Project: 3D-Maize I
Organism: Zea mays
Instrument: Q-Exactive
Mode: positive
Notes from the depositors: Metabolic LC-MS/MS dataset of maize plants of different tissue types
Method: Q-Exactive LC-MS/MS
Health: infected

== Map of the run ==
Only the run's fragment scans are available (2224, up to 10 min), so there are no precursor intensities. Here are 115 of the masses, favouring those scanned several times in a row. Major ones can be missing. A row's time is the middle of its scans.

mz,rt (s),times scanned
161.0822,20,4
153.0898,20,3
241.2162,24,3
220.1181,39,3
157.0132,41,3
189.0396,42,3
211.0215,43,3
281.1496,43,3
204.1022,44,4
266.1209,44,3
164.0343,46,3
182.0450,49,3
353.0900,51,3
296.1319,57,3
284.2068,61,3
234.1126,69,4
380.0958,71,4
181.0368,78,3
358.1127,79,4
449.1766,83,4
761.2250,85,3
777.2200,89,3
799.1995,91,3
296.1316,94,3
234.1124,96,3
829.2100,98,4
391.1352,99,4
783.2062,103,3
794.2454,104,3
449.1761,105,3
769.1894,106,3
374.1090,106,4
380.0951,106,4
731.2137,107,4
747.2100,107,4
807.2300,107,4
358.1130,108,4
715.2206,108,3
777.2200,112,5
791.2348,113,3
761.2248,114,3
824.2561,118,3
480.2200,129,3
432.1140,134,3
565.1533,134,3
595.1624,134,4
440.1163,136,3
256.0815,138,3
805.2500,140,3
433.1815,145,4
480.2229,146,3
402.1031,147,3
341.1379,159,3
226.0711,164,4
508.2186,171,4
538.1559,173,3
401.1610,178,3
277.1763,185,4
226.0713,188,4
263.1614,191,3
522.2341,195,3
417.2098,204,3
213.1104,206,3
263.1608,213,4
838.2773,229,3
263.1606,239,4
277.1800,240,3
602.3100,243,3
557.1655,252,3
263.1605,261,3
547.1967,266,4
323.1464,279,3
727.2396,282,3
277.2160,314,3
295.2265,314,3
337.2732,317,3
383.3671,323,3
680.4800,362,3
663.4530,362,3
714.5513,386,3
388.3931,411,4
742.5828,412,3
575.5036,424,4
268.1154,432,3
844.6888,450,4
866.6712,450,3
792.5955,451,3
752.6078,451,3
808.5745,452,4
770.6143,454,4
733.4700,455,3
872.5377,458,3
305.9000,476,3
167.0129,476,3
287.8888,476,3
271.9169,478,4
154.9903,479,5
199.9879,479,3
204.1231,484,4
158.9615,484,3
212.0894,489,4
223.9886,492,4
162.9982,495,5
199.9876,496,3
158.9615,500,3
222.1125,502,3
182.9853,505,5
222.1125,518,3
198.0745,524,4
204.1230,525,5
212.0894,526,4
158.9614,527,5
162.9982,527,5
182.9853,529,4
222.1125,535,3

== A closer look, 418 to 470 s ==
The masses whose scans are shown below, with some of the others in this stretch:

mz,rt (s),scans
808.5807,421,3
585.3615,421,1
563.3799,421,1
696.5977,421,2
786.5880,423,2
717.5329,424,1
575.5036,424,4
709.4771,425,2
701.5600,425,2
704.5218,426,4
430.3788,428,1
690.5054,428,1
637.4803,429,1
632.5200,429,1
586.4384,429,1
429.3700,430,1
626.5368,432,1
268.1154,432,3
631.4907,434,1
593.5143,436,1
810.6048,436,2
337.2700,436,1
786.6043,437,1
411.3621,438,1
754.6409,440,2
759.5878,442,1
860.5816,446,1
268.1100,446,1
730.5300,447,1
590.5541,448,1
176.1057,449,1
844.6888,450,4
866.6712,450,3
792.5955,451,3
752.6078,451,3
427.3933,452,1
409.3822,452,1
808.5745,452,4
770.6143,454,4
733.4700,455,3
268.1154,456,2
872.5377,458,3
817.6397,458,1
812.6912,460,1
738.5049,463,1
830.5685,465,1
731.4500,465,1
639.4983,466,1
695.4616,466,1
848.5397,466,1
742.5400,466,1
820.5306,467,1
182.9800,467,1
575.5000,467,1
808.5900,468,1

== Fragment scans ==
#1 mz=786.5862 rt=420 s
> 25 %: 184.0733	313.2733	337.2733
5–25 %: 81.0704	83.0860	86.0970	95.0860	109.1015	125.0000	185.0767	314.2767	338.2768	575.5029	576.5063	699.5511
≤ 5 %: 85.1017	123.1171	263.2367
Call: By mass alone: 109.1015 C8H13+, 95.0860 C7H11+, 86.0970 C5H12N+, 83.0860 C6H11+, 81.0704 C6H9+.

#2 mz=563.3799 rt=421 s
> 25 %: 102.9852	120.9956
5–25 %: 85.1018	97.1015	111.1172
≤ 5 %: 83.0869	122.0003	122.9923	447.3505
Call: By mass alone: 111.1172 C8H15+, 97.1015 C7H13+, 85.1018 C6H13+.

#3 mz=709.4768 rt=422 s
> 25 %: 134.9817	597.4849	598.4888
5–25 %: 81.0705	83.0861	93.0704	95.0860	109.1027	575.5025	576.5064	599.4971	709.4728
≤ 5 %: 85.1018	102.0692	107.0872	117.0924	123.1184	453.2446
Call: Likely formula C38H71O8P ([M+Na]+, ion C38H71NaO8P+). Likely class: Glycerophospholipids.
Possible structures for C38H71O8P [M+Na]+ (probability):
- CCCCCC=CCC=CCCCCCCCC(=O)OC(COC(=O)CCCCCCCCCCCCCCC)COP(=O)(O)OC: 0.21
- CCCC=CCC=CCCCCCCCC(=O)OC(COC(=O)CCCCCCCCCCCCCCCCC)COP(=O)(O)OC: 0.04
- CCCCCC=CCC=CCCCCCCCCCC(=O)OC(COC(=O)CCCCCCCCCCCCC)COP(=O)(O)OC: 0.03
- CCCCCCC=CCC=CCCCCCCCC(=O)OC(COC(=O)CCCCCCCCCCCCCC)COP(=O)(O)OC: 0.03
- something else: 0.69
Peak formulas, by exact mass:
- 81.0705 C6H9+
- 83.0861 C6H11+
- 85.1018 C6H13+
- 93.0704 C7H9+
- 95.0860 C7H11+
- 134.9817 CH5NaO4P+
- 709.4728 precursor

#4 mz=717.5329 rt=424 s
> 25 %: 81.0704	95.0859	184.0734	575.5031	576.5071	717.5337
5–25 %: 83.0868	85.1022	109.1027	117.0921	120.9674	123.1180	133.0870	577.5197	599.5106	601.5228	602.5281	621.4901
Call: By mass alone: 133.0870 C6H13O3+, 95.0859 C7H11+, 85.1022 C6H13+, 81.0704 C6H9+. Formula candidates: C42H74N2O5P+ 0.13.

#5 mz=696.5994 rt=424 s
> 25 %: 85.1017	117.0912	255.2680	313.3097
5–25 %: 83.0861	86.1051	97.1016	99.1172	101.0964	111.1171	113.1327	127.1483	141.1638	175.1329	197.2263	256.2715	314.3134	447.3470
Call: Likely formula C38H78O9 ([M+NH4]+, ion C38H82NO9+).
Possible structures for C38H78O9 [M+NH4]+ (probability):
- CCCCCCCCCCCCCCOCC(C)OCC(C)OCC(C)OCC(C)OCC(C)OCC(C)OCC(C)OCC(C)O (in silico): 0.19
- something else: 0.81
Peak formulas, by exact mass:
- 83.0861 C6H11+
- 85.1017 C6H13+
- 97.1016 C7H13+
- 99.1172 C7H15+
- 101.0964 C6H13O+
- 111.1171 C8H15+
- 113.1327 C8H17+
- 117.0912 C6H13O2+
- 127.1483 C9H19+
- 141.1638 C10H21+
- 175.1329 C9H19O3+
- 197.2263 C14H29+
- 255.2680 C17H35O+
- 313.3097 C20H41O2+

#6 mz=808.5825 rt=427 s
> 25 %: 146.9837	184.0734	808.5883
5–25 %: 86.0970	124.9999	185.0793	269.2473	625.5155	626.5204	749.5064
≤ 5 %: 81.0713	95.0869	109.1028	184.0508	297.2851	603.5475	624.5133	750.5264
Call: Ion formula C44H84NNaO8P+; adduct and structure open. Likely class: Glycerophospholipids. This ion alone may not settle the call.
Peak formulas, by exact mass:
- 86.0970 C5H12N+
- 146.9837 C4H4O4P+
- 269.2473 C17H33O2+
- 808.5883 precursor

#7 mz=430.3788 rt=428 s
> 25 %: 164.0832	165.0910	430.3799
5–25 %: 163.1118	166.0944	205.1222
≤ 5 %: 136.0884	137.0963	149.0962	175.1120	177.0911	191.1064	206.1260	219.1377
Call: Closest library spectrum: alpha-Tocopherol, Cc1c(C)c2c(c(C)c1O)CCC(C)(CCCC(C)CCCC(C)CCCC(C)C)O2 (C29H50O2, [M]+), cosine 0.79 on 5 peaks; too weak to name it.

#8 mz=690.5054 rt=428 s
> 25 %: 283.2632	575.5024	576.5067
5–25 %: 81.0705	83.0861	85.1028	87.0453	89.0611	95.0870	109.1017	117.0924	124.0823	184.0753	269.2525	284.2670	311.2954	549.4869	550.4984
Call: Ion formula C37H73NO8P+; adduct and structure open. Likely class: Glycerophospholipids. This scan alone may not settle the call.
Peak formulas, by exact mass:
- 81.0705 C6H9+
- 83.0861 C6H11+
- 87.0453 C4H7O2+
- 109.1017 C8H13+
- 184.0753 C12H10NO+
- 283.2632 C18H35O2+
- 311.2954 C20H39O2+
- 549.4869 C35H65O4+
- 550.4984 C31H69NO4P+

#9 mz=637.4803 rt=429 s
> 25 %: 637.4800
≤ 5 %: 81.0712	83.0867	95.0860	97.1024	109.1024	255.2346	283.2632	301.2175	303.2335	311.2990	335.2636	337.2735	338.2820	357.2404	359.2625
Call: Likely formula C39H66O5 ([M+Na]+, ion C39H66NaO5+). This scan alone may not settle the call.
Peak formulas, by exact mass:
- 83.0867 C6H11+
- 95.0860 C7H11+
- 97.1024 C7H13+
- 109.1024 C8H13+
- 283.2632 C18H35O2+
- 301.2175 C20H29O2+
- 303.2335 C20H31O2+
- 357.2404 C21H34NaO3+
- 637.4800 precursor

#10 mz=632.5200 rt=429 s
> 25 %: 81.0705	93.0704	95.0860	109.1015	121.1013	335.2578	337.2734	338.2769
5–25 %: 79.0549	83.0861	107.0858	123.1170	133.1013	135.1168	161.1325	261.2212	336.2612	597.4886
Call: By mass alone: 161.1325 C12H17+, 135.1168 C10H15+, 133.1013 C10H13+, 123.1170 C9H15+, 121.1013 C9H13+, 109.1015 C8H13+, 107.0858 C8H11+, 95.0860 C7H11+, 93.0704 C7H9+, 83.0861 C6H11+, 81.0705 C6H9+, 79.0549 C6H7+.

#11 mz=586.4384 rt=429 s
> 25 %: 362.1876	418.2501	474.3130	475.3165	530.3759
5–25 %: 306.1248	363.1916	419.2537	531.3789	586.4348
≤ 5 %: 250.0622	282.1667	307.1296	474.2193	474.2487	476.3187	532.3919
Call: Likely formula C36H60NO3P ([M+H]+, ion C36H61NO3P+). Likely class: Benzene and substituted derivatives.
Possible structures for C36H60NO3P [M+H]+ (probability):
- CCCCN(CCCC)P(=O)(Oc1ccc(C(C)(C)C)cc1C(C)(C)C)Oc1ccc(C(C)(C)C)cc1C(C)(C)C (in silico): 0.11
- CC(C)(C)c1cc(C(C)(C)C)c(OP(N)(=O)Oc2c(C(C)(C)C)cc(C(C)(C)C)cc2C(C)(C)C)c(C(C)(C)C)c1 (in silico): 0.03
- something else: 0.86
Peak formulas, by exact mass:
- 306.1248 C16H21NO3P+
- 362.1876 C20H29NO3P+
- 418.2501 C24H37NO3P+
- 474.3130 C28H45NO3P+
- 530.3759 C32H53NO3P+ loss of C4H8
- 586.4348 precursor

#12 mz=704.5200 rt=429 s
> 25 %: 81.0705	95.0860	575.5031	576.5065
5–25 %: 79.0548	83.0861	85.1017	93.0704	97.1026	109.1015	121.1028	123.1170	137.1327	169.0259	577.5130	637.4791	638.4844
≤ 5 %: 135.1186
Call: [M+NH4]+ of C38H71O8P; a weak lead is CCCCC=CCC=CCCCCCCCC(=O)OC(COC(=O)CCCCCCCCCCCCCCCC)COP(=O)(O)OC or something close to it. Likely class: Glycerophospholipids.
Peak formulas, by exact mass:
- 79.0548 C6H7+
- 81.0705 C6H9+
- 83.0861 C6H11+
- 85.1017 C6H13+
- 93.0704 C7H9+
- 95.0860 C7H11+
- 109.1015 C8H13+
- 123.1170 C9H15+
- 137.1327 C10H17+
- 169.0259 C4H10O5P+
- 575.5031 C37H67O4+
- 637.4791 C34H70O8P+ loss of C4H5N

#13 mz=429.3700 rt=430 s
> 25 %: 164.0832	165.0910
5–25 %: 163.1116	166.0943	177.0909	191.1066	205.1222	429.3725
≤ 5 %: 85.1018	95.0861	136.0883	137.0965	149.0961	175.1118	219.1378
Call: Likely formula C29H48O2 ([M+H]+, ion C29H49O2+). Likely class: Prenol lipids.
Peak formulas, by exact mass:
- 149.0961 C10H13O+
- 163.1116 C11H15O+
- 164.0832 C10H12O2+•
- 165.0910 C10H13O2+
- 177.0909 C11H13O2+
- 191.1066 C12H15O2+
- 205.1222 C13H17O2+
- 219.1378 C14H19O2+
- 429.3725 precursor

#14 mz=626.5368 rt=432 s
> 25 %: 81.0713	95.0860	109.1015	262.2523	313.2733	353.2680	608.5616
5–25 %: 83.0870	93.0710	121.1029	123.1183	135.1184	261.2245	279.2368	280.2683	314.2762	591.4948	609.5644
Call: Ion formula C37H72NO6+; adduct and structure open. This scan alone may not settle the call.

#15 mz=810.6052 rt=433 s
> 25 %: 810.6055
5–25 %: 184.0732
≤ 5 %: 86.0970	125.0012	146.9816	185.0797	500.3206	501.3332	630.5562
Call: Likely formula C46H84NO8P ([M+H]+, ion C46H85NO8P+). Likely class: Glycerophospholipids.
Peak formulas, by exact mass:
- 86.0970 C5H12N+
- 184.0732 C5H15NO4P+
- 501.3332 C27H50O6P+
- 810.6055 precursor

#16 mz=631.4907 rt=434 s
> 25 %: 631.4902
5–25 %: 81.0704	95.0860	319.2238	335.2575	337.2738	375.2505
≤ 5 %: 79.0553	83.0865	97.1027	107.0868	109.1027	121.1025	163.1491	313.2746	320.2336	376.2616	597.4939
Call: Tentative composition C37H68NaO6+.
Peak formulas, by exact mass:
- 79.0553 C6H7+
- 81.0704 C6H9+
- 83.0865 C6H11+
- 95.0860 C7H11+
- 107.0868 C8H11+
- 121.1025 C9H13+
- 163.1491 C12H19+
- 313.2746 C19H37O3+
- 319.2238 C18H32NaO3+
- 375.2505 C21H36NaO4+
- 631.4902 precursor

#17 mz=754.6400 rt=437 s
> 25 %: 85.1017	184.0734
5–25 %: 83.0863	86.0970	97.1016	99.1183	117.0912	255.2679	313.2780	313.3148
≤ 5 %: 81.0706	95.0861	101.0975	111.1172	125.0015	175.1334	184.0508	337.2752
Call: By mass alone: 117.0912 C6H13O2+, 97.1016 C7H13+, 86.0970 C5H12N+, 85.1017 C6H13+, 83.0863 C6H11+.

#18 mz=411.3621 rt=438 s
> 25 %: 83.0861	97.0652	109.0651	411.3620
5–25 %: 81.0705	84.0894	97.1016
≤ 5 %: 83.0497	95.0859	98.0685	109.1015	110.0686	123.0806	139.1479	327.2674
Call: Likely formula C29H46O ([M+H]+, ion C29H47O+). Likely class: Steroids and steroid derivatives.
Possible structures for C29H46O [M+H]+ (probability):
- Stigmasta-4,22-dien-3-one, CCC(C=CC(C)C1CCC2C3CCC4=CC(=O)CCC4(C)C3CCC12C)C(C)C: 0.49
- C=C(C)C(C)(C)CCC(C)C1CCC2C3CCC4=CC(=O)CCC4(C)C3CCC12C: 0.04
- CCC(=CCC(C)C)C(C)C1CCC2C3CCC4=CC(=O)CCC4(C)C3CCC12C: 0.04
- something else: 0.43
Peak formulas, by exact mass:
- 81.0705 C6H9+
- 83.0861 C6H11+
- 97.0652 C6H9O+
- 97.1016 C7H13+
- 109.0651 C7H9O+
- 411.3620 precursor

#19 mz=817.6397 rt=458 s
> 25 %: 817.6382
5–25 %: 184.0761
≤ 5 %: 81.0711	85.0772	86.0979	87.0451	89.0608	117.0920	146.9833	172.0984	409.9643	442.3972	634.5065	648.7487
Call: By mass alone: 117.0920 C6H13O2+, 87.0451 C4H7O2+.

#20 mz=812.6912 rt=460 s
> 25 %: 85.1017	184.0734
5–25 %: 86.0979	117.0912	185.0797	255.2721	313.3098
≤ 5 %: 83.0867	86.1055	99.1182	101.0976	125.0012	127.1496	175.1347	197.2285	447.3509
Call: By mass alone: 117.0912 C6H13O2+, 85.1017 C6H13+.

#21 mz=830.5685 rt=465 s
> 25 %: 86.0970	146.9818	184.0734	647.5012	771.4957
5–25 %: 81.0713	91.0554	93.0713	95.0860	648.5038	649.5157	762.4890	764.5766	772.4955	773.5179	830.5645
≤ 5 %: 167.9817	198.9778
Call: Likely formula C46H82NO8P ([M+Na]+, ion C46H82NNaO8P+). Likely class: Glycerophospholipids.
Peak formulas, by exact mass:
- 86.0970 C5H12N+
- 91.0554 C7H7+
- 95.0860 C7H11+
- 146.9818 C2H5NaO4P+
- 167.9817 C4H4NNaO3P+
- 198.9778 C5H5NaO5P+
- 771.4957 C43H73NaO8P+ loss of C3H9N
- 830.5645 precursor

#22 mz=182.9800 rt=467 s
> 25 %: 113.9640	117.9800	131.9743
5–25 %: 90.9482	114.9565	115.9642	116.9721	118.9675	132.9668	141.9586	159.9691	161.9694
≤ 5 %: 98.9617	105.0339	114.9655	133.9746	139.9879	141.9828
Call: Likely inorganic or metal-containing ion.

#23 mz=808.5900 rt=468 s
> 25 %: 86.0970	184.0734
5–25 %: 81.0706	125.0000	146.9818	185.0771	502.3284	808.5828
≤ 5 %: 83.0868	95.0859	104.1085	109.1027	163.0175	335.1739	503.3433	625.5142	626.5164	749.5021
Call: By mass alone: 86.0970 C5H12N+, 81.0706 C6H9+.

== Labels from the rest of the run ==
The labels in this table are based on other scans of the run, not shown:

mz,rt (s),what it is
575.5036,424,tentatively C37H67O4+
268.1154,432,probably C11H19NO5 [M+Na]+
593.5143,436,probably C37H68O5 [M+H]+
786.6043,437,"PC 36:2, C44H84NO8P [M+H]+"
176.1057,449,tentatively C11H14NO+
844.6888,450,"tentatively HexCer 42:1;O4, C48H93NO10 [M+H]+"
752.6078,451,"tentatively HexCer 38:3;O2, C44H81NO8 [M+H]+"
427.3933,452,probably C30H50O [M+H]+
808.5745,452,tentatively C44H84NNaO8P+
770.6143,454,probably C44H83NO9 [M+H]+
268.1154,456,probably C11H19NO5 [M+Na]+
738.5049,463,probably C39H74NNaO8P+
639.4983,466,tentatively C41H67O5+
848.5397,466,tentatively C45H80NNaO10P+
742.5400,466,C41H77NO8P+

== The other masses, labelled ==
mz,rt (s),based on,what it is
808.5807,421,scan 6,probably C44H84NNaO8P+
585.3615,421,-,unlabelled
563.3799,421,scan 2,unlabelled
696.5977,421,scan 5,probably C38H78O9 [M+NH4]+
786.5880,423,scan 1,unlabelled
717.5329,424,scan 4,unlabelled
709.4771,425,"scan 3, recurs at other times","probably C38H71O8P [M+Na]+ (perhaps background, or a peak's tail)"
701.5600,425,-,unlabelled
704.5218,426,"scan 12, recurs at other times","tentatively CCCCC=CCC=CCCCCCCCC(=O)OC(COC(=O)CCCCCCCCCCCCCCCC)COP(=O)(O)OC or an isomer, C38H71O8P [M+NH4]+ (perhaps background, or a peak's tail)"
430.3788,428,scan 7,unlabelled
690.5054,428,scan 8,probably C37H73NO8P+
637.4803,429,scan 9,probably C39H66O5 [M+Na]+
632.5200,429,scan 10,unlabelled
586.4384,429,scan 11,probably C36H60NO3P [M+H]+
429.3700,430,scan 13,probably C29H48O2 [M+H]+
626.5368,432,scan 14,probably C37H72NO6+
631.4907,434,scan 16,tentatively C37H68NaO6+
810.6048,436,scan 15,probably C46H84NO8P [M+H]+
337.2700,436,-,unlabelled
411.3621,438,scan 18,probably C29H46O [M+H]+
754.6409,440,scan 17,unlabelled
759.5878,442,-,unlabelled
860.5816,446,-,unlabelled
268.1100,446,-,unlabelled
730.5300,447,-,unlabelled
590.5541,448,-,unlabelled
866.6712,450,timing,probably [M+Na]+ of the molecule that gives 844.6888 (tentatively HexCer 42:1;O4)
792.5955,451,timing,probably [M+Na]+ of the molecule that gives 770.6143 (C44H83NO9)
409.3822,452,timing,probably [M+H-H2O]+ of the molecule that gives 427.3933 (C30H50O)
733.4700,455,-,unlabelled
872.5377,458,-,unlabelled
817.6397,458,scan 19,unlabelled
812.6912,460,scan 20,unlabelled
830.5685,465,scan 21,probably C46H82NO8P [M+Na]+
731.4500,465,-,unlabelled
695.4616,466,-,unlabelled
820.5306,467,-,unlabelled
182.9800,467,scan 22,probably an inorganic or metal-containing ion
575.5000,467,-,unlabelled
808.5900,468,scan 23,unlabelled

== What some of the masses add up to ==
- At 450 s, 2 masses probably come from one molecule, tentatively HexCer 42:1;O4 (C48H93NO10): 844.6888 [M+H]+ and 866.6712 [M+Na]+.
- At 452 s, 2 masses probably come from one molecule, C30H50O: 427.3933 [M+H]+ and 409.3822 [M+H-H2O]+.
- At 454 s, 2 masses probably come from one molecule, C44H83NO9: 770.6143 [M+H]+ and 792.5955 [M+Na]+.